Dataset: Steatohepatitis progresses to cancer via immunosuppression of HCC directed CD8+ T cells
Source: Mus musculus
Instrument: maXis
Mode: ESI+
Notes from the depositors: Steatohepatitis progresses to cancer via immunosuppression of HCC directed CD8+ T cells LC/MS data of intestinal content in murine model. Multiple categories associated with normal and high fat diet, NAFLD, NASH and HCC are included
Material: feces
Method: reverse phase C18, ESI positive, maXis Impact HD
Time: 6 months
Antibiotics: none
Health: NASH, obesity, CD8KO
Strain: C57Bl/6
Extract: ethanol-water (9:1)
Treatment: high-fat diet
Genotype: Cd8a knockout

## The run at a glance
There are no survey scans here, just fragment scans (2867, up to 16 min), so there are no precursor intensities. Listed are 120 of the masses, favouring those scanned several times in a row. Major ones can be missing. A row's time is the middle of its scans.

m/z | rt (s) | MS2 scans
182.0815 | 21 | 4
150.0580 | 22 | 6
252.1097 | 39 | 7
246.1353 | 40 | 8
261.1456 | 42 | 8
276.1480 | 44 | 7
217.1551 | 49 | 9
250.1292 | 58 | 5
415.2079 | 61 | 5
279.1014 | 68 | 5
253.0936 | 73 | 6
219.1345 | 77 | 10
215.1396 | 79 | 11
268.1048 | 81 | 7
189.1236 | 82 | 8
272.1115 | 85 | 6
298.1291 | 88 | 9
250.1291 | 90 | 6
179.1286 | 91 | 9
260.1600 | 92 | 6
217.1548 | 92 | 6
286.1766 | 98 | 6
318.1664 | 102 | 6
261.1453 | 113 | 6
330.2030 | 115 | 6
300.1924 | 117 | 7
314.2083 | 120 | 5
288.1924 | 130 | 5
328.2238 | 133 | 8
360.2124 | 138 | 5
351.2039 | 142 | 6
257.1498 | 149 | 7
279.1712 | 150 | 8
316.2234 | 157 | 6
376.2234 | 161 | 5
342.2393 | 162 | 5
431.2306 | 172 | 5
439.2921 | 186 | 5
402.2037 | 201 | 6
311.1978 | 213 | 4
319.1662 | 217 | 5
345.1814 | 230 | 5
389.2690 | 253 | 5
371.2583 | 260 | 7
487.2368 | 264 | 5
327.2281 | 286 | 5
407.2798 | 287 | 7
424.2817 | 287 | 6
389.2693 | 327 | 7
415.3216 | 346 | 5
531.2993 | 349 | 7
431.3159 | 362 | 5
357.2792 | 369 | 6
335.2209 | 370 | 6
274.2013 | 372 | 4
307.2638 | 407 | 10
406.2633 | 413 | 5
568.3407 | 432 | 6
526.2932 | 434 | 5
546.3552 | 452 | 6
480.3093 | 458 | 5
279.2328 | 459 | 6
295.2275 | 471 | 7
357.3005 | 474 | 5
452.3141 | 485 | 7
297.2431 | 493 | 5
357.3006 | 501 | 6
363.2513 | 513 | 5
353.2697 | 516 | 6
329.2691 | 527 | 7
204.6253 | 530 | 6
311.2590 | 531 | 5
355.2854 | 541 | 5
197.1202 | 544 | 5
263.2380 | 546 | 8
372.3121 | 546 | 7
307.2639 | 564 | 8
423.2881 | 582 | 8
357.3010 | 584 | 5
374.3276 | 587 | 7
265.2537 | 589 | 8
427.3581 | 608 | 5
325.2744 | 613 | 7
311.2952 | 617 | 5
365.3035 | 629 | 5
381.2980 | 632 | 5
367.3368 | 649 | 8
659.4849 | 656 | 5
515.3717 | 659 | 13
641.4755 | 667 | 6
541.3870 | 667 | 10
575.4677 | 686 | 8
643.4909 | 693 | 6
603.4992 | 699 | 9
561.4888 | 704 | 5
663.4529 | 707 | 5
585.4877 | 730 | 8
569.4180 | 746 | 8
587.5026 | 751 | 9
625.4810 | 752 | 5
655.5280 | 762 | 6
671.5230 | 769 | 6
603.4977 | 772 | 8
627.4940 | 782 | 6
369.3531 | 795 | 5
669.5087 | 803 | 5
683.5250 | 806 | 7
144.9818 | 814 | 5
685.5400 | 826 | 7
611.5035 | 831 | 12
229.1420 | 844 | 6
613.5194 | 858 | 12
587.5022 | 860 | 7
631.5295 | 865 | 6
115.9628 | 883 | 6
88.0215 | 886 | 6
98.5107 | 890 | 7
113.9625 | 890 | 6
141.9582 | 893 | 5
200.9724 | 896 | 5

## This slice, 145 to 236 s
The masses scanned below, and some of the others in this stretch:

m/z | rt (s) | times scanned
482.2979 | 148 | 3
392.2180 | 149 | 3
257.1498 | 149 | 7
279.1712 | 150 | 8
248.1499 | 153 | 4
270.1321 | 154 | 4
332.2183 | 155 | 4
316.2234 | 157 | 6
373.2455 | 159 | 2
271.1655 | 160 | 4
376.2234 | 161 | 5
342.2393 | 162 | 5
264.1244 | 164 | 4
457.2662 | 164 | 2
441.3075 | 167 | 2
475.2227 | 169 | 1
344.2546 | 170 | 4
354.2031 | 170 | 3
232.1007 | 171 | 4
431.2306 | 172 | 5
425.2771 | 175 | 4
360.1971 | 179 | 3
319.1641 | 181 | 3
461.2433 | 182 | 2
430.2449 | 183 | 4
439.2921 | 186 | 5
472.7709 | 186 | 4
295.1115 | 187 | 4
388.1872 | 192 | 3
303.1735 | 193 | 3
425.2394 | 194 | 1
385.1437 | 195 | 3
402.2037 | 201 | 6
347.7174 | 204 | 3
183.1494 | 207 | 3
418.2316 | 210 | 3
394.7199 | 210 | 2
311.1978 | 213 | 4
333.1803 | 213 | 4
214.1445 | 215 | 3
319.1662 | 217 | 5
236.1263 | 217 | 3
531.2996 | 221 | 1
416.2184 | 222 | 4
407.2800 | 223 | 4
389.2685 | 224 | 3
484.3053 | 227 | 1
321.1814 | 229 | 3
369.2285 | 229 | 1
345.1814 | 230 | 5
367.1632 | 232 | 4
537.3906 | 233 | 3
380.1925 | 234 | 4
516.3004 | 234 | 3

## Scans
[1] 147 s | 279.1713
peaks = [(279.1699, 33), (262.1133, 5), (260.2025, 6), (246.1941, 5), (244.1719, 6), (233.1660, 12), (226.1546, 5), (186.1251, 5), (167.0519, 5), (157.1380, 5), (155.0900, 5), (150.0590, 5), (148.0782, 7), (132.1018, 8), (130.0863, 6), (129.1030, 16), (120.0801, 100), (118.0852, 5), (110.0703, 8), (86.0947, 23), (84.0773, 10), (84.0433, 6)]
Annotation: C15H23N2O3+; most likely C15H22N2O3 as [M+H]+. No structure assigned. Class: Carboxylic acids and derivatives.
Assigned peaks: 279.1699 = C15H23N2O3+ (precursor); 132.1018 = C6H14NO2+; 130.0863 = C6H12NO2+; 120.0801 = C8H10N+; 118.0852 = C5H12NO2+; 84.0433 = C4H6NO+
Structure candidates for C15H22N2O3 [M+H]+, most likely first: 6% H-Phe-Leu-OH, CC(C)CC(NC(=O)C(N)Cc1ccccc1)C(=O)O; 5% Phenylalanylisoleucine, CCC(C)C(NC(=O)C(N)Cc1ccccc1)C(=O)O; 4% CC(C)CC(NC(=O)C(C)c1ccc(N)cc1)C(=O)O (in silico); 3% H-Leu-Phe-OH, CC(C)CC(N)C(=O)NC(Cc1ccccc1)C(=O)O; 82% something else

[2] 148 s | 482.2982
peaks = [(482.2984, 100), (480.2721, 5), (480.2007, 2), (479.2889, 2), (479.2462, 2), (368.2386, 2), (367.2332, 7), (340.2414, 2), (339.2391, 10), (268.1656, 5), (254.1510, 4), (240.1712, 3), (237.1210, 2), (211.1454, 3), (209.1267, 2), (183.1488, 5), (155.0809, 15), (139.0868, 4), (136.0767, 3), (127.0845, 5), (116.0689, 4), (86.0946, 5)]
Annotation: C23H40N5O6+; most likely C23H39N5O6 as [M+H]+. No structure assigned. Class: Polypeptides.
Assigned peaks: 482.2984 = C23H40N5O6+ (precursor); 367.2332 = C18H31N4O4+; 209.1267 = C11H17N2O2+; 183.1488 = C10H19N2O+; 155.0809 = C7H11N2O2+; 139.0868 = C7H11N2O+

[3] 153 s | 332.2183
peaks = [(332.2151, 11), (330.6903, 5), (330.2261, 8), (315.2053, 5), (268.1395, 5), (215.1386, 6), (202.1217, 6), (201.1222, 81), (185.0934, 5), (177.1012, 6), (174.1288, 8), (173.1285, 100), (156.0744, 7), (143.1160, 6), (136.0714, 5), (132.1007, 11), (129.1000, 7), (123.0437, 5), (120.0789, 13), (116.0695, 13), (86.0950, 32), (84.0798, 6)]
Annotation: C15H30N3O5+; most likely C15H29N3O5 as [M+H]+. No structure assigned. Class: Carboxylic acids and derivatives.
Assigned peaks: 332.2151 = C15H30N3O5+ (precursor); 215.1386 = C10H19N2O3+; 202.1217 = C13H16NO+; 201.1222 = C9H17N2O3+; 177.1012 = C10H13N2O+; 173.1285 = C8H17N2O2+; 136.0714 = C3H10N3O3+; 132.1007 = C6H14NO2+; 123.0437 = C7H7O2+; 116.0695 = C5H10NO2+; 84.0798 = C5H10N+
Structure candidates for C15H29N3O5 [M+H]+, most likely first: 23% Ser-Leu-Leu, CC(C)CC(NC(=O)C(CC(C)C)NC(=O)C(N)CO)C(=O)O; 9% Ser-Leu-Ile, CCC(C)C(NC(=O)C(CC(C)C)NC(=O)C(N)CO)C(=O)O; 7% Ser-Ile-Leu, CCC(C)C(NC(=O)C(N)CO)C(=O)NC(CC(C)C)C(=O)O; 5% Ser-Ile-Ile, CCC(C)C(NC(=O)C(NC(=O)C(N)CO)C(C)CC)C(=O)O; 56% something else

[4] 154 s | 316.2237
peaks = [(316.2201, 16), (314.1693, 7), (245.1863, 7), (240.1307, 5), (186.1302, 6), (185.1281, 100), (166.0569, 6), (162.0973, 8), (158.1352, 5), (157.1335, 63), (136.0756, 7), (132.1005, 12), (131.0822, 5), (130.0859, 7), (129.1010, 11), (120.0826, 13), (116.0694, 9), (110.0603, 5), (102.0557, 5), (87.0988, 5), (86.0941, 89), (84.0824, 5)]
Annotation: C15H30N3O4+; most likely C15H29N3O4 as [M+H]+. No structure assigned.
Assigned peaks: 316.2201 = C15H30N3O4+ (precursor); 245.1863 = C12H25N2O3+ loss of C3H5NO; 185.1281 = C9H17N2O2+; 157.1335 = C8H17N2O+; 136.0756 = C8H10NO+; 132.1005 = C6H14NO2+; 130.0859 = C6H12NO2+; 129.1010 = C6H13N2O+; 116.0694 = C5H10NO2+; 110.0603 = C6H8NO+

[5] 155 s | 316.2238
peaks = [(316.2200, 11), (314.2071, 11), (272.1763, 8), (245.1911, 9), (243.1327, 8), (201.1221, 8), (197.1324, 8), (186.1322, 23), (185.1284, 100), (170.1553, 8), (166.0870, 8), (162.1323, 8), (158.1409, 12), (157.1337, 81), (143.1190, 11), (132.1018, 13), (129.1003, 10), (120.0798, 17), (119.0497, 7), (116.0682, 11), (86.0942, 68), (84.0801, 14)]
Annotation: C15H30N3O4+; most likely C15H29N3O4 as [M+H]+. No structure assigned.
Assigned peaks: 316.2200 = C15H30N3O4+ (precursor); 243.1327 = C11H19N2O4+ loss of C4H11N; 201.1221 = C9H17N2O3+; 185.1284 = C9H17N2O2+; 157.1337 = C8H17N2O+; 132.1018 = C6H14NO2+; 120.0798 = C8H10N+; 84.0801 = C5H10N+
Structure candidates for C15H29N3O4 [M+H]+, most likely first: 6% Ala-Leu-Leu, CC(C)CC(NC(=O)C(CC(C)C)NC(=O)C(C)N)C(=O)O; 4% Ala-Ile-Ile, CCC(C)C(NC(=O)C(NC(=O)C(C)N)C(C)CC)C(=O)O; 3% Ala-Leu-Ile, CCC(C)C(NC(=O)C(CC(C)C)NC(=O)C(C)N)C(=O)O; 3% Ala-Ile-Leu, CCC(C)C(NC(=O)C(C)N)C(=O)NC(CC(C)C)C(=O)O; 84% something else

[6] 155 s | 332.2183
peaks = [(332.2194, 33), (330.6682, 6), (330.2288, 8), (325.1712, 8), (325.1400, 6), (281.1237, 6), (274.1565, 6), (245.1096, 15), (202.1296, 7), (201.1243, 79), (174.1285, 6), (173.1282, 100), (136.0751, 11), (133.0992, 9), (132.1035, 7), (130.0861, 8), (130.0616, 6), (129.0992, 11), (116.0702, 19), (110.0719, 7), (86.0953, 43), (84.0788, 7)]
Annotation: C15H30N3O5+; most likely C15H29N3O5 as [M+H]+. No structure assigned. Class: Carboxylic acids and derivatives.
Assigned peaks: 332.2194 = C15H30N3O5+ (precursor); 201.1243 = C12H15N3+•; 173.1282 = C8H17N2O2+; 136.0751 = C8H10NO+; 130.0861 = C6H12NO2+; 116.0702 = C5H10NO2+; 86.0953 = C5H12N+
Structure candidates for C15H29N3O5 [M+H]+, most likely first: 23% Ser-Leu-Leu, CC(C)CC(NC(=O)C(CC(C)C)NC(=O)C(N)CO)C(=O)O; 9% Ser-Leu-Ile, CCC(C)C(NC(=O)C(CC(C)C)NC(=O)C(N)CO)C(=O)O; 7% Ser-Ile-Leu, CCC(C)C(NC(=O)C(N)CO)C(=O)NC(CC(C)C)C(=O)O; 5% Ser-Ile-Ile, CCC(C)C(NC(=O)C(NC(=O)C(N)CO)C(C)CC)C(=O)O; 56% something else

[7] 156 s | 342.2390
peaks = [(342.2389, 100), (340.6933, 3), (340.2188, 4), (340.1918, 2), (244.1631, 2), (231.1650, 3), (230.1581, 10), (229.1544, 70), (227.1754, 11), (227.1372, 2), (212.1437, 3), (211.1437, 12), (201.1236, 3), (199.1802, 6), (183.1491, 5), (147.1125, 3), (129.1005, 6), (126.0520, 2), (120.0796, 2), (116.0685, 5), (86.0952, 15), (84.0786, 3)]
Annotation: [M+H]+ of C17H31N3O4: diprotin A, CCC(C)C(N)C(=O)N1CCCC1C(=O)NC(C(=O)O)C(C)CC, or an isomer much like it. Class: Carboxylic acids and derivatives.
Assigned peaks: 342.2389 = C17H32N3O4+ (precursor); 229.1544 = C11H21N2O3+; 227.1754 = C12H23N2O2+; 211.1437 = C11H19N2O2+; 201.1236 = C9H17N2O3+; 199.1802 = C11H23N2O+; 183.1491 = C10H19N2O+; 86.0952 = C5H12N+
Structure candidates for C17H31N3O4 [M+H]+, most likely first: 32% diprotin A, CCC(C)C(N)C(=O)N1CCCC1C(=O)NC(C(=O)O)C(C)CC; 6% Leu-Pro-Ile, CCC(C)C(NC(=O)C1CCCN1C(=O)C(N)CC(C)C)C(=O)O; 4% Ile-Pro-Leu, CCC(C)C(N)C(=O)N1CCCC1C(=O)NC(CC(C)C)C(=O)O; 3% Leu-Pro-Leu, CC(C)CC(N)C(=O)N1CCCC1C(=O)NC(CC(C)C)C(=O)O; 55% something else

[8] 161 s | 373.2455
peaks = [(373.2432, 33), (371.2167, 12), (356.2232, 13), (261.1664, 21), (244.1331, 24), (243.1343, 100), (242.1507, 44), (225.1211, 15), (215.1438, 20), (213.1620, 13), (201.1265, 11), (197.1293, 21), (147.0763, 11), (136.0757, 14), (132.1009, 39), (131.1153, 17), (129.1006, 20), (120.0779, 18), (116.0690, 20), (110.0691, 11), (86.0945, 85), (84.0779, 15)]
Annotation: C17H33N4O5+; most likely C17H32N4O5 as [M+H]+. No structure assigned.
Assigned peaks: 373.2432 = C17H33N4O5+ (precursor); 244.1331 = C15H18NO2+; 243.1343 = C14H17N3O+•; 225.1211 = C11H17N2O3+; 201.1265 = C14H17O+; 147.0763 = C5H11N2O3+; 136.0757 = C8H10NO+; 132.1009 = C6H14NO2+

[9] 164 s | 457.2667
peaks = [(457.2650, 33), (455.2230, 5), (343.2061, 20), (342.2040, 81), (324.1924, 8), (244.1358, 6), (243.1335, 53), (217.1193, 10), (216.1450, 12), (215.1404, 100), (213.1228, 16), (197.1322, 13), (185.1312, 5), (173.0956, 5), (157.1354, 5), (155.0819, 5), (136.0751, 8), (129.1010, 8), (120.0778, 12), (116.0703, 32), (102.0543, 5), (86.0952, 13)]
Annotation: C21H37N4O7+; most likely C21H36N4O7 as [M+H]+. No structure assigned. Class: Carboxylic acids and derivatives.
Assigned peaks: 457.2650 = C21H37N4O7+ (precursor); 243.1335 = C11H19N2O4+; 217.1193 = C12H15N3O+•; 215.1404 = C13H17N3+•; 213.1228 = C10H17N2O3+; 197.1322 = C15H17+; 185.1312 = C14H17+; 173.0956 = C12H13O+; 136.0751 = C8H10NO+; 129.1010 = C6H13N2O+; 116.0703 = C5H10NO2+; 102.0543 = C4H8NO2+; 86.0952 = C5H12N+
Structure candidates for C21H36N4O7 [M+H]+, most likely first: 7% CC(C)CC(NC(=O)C(N)CCC(=O)O)C(=O)NC(C(=O)N1CCCC1C(=O)O)C(C)C (in silico); 6% CCC(C)C(NC(=O)C(N)CCC(=O)O)C(=O)NC(C(=O)N1CCCC1C(=O)O)C(C)C (in silico); 87% something else

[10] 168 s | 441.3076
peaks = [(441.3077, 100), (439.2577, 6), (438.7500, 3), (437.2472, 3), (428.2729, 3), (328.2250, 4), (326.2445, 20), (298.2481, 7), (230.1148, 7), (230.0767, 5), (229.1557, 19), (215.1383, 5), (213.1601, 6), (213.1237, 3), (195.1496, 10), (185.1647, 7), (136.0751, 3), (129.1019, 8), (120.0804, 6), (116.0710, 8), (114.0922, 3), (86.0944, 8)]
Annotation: C22H41N4O5+; most likely C22H40N4O5 as [M+H]+. No structure assigned.
Assigned peaks: 441.3077 = C22H41N4O5+ (precursor); 328.2250 = C21H30NO2+; 298.2481 = C16H32N3O2+; 230.0767 = C8H12N3O5+; 229.1557 = C14H19N3+•; 215.1383 = C10H19N2O3+; 213.1237 = C10H17N2O3+; 185.1647 = C10H21N2O+; 136.0751 = C8H10NO+; 129.1019 = C6H13N2O+; 120.0804 = C8H10N+; 116.0710 = C5H10NO2+

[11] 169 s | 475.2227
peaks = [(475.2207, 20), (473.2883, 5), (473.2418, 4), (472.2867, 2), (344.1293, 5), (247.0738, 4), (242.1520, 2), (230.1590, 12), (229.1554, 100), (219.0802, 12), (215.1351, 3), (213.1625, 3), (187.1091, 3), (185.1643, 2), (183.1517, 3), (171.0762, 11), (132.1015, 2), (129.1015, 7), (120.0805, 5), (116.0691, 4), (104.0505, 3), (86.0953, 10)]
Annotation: C20H35N4O7S+; most likely C20H34N4O7S as [M+H]+. No structure assigned.
Assigned peaks: 475.2207 = C20H35N4O7S+ (precursor); 344.1293 = C19H22NO3S+; 229.1554 = C14H19N3+•; 219.0802 = C16H11O+; 171.0762 = C7H11N2O3+; 129.1015 = C6H13N2O+; 120.0805 = C8H10N+; 86.0953 = C5H12N+
Structure candidates for C20H34N4O7S [M+H]+, most likely first: 12% CCC(C)C(NC(=O)C1CCCN1C(=O)C(CCSC)NC(=O)C(N)CC(=O)O)C(=O)O (in silico); 4% CSCCC(NC(=O)C(N)CC(=O)O)C(=O)N1CCCC1C(=O)NC(CC(C)C)C(=O)O (in silico); 84% something else

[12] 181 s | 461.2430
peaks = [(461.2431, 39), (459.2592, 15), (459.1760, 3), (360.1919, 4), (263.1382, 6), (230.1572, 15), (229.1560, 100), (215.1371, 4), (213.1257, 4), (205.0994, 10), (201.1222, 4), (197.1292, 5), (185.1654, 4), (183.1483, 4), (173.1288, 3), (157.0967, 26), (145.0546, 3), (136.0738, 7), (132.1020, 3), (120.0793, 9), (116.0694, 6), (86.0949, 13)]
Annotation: C20H37N4O6S+; most likely C20H36N4O6S as [M+H]+. No structure assigned. Class: Carboxylic acids and derivatives.
Assigned peaks: 461.2431 = C20H37N4O6S+ (precursor); 263.1382 = C14H19N2O3+; 229.1560 = C14H19N3+•; 201.1222 = C9H17N2O3+; 157.0967 = C7H13N2O2+; 120.0793 = C8H10N+; 116.0694 = C5H10NO2+
Structure candidates for C20H36N4O6S [M+H]+, most likely first: 13% CCC(C)C(NC(=O)C1CCCN1C(=O)C(CCSC)NC(=O)C(N)C(C)O)C(=O)O (in silico); 6% CSCCC(NC(=O)C(N)C(C)O)C(=O)N1CCCC1C(=O)NC(CC(C)C)C(=O)O (in silico); 81% something else

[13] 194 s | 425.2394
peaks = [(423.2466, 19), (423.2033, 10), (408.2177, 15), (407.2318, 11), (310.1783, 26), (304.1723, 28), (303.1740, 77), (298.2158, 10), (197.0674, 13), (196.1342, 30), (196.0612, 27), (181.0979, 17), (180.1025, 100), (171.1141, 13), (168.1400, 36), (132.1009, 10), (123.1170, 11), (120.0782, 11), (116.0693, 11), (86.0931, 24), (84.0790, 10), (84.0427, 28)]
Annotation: By mass alone: 123.1170 C9H15+, 116.0693 C5H10NO2+.

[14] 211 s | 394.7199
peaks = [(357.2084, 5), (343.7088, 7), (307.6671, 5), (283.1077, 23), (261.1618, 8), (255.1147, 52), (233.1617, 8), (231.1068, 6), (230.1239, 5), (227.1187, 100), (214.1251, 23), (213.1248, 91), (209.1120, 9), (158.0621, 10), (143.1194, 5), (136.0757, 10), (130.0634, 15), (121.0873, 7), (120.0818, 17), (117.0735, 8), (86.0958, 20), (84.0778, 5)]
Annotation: By mass alone: 136.0757 C8H10NO+, 86.0958 C5H12N+.

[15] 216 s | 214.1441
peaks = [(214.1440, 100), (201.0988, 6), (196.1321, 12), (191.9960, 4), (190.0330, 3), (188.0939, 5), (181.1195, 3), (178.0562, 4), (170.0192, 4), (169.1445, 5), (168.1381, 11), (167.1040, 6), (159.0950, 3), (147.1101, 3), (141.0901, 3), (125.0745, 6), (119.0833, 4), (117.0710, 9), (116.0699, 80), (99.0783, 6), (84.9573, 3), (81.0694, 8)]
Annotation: C11H20NO3+; most likely C11H19NO3 as [M+H]+. No structure assigned. Class: Carboxylic acids and derivatives.
Assigned peaks: 214.1440 = C11H20NO3+ (precursor); 196.1321 = C11H18NO2+ loss of H2O; 168.1381 = C10H18NO+ loss of CH2O2; 141.0901 = C8H13O2+ loss of C3H7NO; 116.0699 = C5H10NO2+ loss of C6H10O; 81.0694 = C6H9+

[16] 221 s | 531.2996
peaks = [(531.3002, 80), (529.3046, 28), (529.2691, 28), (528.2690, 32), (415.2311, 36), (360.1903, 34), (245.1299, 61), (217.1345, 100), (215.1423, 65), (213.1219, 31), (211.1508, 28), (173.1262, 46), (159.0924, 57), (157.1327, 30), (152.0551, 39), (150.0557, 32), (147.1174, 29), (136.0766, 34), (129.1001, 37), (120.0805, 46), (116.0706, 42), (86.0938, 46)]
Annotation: By mass alone: 120.0805 C8H10N+, 116.0706 C5H10NO2+.

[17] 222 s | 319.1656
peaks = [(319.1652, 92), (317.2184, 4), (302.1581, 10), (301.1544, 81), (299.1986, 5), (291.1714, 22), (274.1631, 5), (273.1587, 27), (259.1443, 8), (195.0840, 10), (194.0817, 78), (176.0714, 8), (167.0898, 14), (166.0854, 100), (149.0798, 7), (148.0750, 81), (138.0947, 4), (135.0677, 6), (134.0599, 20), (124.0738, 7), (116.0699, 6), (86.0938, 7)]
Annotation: C17H23N2O4+; most likely C17H22N2O4 as [M+H]+. No structure assigned.
Assigned peaks: 319.1652 = C17H23N2O4+ (precursor); 301.1544 = C17H21N2O3+ loss of H2O; 273.1587 = C16H21N2O2+ loss of CH2O2; 259.1443 = C15H19N2O2+ loss of C2H4O2; 166.0854 = C9H12NO2+; 148.0750 = C9H10NO+; 134.0599 = C8H8NO+; 116.0699 = C5H10NO2+

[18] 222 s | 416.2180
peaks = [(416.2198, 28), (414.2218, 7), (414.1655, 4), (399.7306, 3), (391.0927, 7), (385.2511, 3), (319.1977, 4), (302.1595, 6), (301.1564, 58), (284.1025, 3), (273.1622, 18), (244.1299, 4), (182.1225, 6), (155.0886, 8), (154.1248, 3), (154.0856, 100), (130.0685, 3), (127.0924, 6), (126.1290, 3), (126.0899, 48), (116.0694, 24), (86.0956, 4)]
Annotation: C22H30N3O5+; most likely C22H29N3O5 as [M+H]+. No structure assigned.
Assigned peaks: 416.2198 = C22H30N3O5+ (precursor); 301.1564 = C20H19N3+•; 273.1622 = C21H21+; 154.0856 = C8H12NO2+; 126.0899 = C7H12NO+; 116.0694 = C5H10NO2+

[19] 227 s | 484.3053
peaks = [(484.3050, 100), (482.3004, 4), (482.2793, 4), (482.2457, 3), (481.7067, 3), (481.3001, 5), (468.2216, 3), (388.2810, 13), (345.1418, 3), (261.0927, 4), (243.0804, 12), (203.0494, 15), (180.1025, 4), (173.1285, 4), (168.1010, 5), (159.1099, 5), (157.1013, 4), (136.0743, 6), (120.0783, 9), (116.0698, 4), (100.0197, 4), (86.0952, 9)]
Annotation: By mass alone: 157.1013 C12H13+, 116.0698 C5H10NO2+, 86.0952 C5H12N+.

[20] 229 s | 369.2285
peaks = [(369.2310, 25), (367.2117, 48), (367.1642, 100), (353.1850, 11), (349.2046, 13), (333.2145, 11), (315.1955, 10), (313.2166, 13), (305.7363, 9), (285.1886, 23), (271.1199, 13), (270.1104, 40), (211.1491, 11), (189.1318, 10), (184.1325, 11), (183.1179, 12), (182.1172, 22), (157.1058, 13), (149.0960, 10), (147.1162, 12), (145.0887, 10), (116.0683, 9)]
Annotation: Mass differences fit 3 H2O to 315.1955. By mass alone: 149.0960 C10H13O+, 147.1162 C11H15+.

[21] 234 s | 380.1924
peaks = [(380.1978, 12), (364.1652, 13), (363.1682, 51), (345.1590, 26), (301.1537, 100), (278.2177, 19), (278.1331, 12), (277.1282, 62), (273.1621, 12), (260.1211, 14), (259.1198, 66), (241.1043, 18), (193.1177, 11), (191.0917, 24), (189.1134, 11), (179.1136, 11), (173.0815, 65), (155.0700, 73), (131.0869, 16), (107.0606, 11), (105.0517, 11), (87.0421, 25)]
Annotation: By mass alone: 155.0700 C8H11O3+.

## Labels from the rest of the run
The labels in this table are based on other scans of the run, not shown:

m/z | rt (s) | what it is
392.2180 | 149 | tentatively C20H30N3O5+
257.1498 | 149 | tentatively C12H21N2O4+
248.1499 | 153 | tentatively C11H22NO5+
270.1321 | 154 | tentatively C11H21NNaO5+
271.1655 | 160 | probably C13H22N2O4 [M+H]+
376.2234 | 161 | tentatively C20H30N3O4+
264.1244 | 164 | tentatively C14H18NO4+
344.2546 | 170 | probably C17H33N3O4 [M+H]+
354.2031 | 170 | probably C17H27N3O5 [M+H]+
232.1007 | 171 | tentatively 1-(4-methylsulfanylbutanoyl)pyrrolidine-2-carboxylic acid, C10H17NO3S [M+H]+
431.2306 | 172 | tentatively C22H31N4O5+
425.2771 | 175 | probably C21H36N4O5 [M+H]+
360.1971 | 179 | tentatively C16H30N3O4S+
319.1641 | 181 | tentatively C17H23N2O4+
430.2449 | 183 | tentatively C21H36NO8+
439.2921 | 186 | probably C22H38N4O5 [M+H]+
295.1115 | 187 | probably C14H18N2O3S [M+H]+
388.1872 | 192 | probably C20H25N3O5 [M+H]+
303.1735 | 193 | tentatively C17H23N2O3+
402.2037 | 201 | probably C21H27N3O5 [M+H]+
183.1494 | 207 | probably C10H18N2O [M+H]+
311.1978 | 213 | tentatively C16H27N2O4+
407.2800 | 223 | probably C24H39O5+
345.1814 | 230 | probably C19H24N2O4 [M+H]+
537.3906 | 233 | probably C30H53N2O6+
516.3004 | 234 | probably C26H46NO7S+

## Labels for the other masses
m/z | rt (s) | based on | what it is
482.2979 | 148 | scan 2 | probably C23H39N5O6 [M+H]+
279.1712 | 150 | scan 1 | probably C15H22N2O3 [M+H]+
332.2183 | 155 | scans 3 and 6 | probably C15H29N3O5 [M+H]+
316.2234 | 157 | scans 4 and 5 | probably C15H29N3O4 [M+H]+
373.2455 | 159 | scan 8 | probably C17H32N4O5 [M+H]+
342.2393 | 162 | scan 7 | diprotin A or an isomer, C17H31N3O4 [M+H]+
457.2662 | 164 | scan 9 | probably C21H36N4O7 [M+H]+
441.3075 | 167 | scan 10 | probably C22H40N4O5 [M+H]+
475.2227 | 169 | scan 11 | probably C20H34N4O7S [M+H]+
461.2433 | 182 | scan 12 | probably C20H36N4O6S [M+H]+
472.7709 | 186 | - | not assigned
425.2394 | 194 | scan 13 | not assigned
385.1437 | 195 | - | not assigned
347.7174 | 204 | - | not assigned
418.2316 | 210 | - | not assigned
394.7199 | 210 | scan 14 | not assigned
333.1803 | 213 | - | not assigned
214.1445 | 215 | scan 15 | probably C11H19NO3 [M+H]+
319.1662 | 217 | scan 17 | probably C17H22N2O4 [M+H]+
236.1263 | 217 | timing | probably [M+Na]+ of the molecule that gives 214.1445 (C11H19NO3)
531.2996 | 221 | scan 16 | not assigned
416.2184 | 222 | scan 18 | probably C22H29N3O5 [M+H]+
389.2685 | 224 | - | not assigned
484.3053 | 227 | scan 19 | not assigned
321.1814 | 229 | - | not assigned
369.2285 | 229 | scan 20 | not assigned
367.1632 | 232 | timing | probably [M+Na]+ of the molecule that gives 345.1814 (C19H24N2O4)
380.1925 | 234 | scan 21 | not assigned

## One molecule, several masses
- At 215 s, 2 masses probably come from one molecule, C11H19NO3: 214.1445 [M+H]+ and 236.1263 [M+Na]+.
- At 230 s, 2 masses probably come from one molecule, C19H24N2O4: 345.1814 [M+H]+ and 367.1632 [M+Na]+.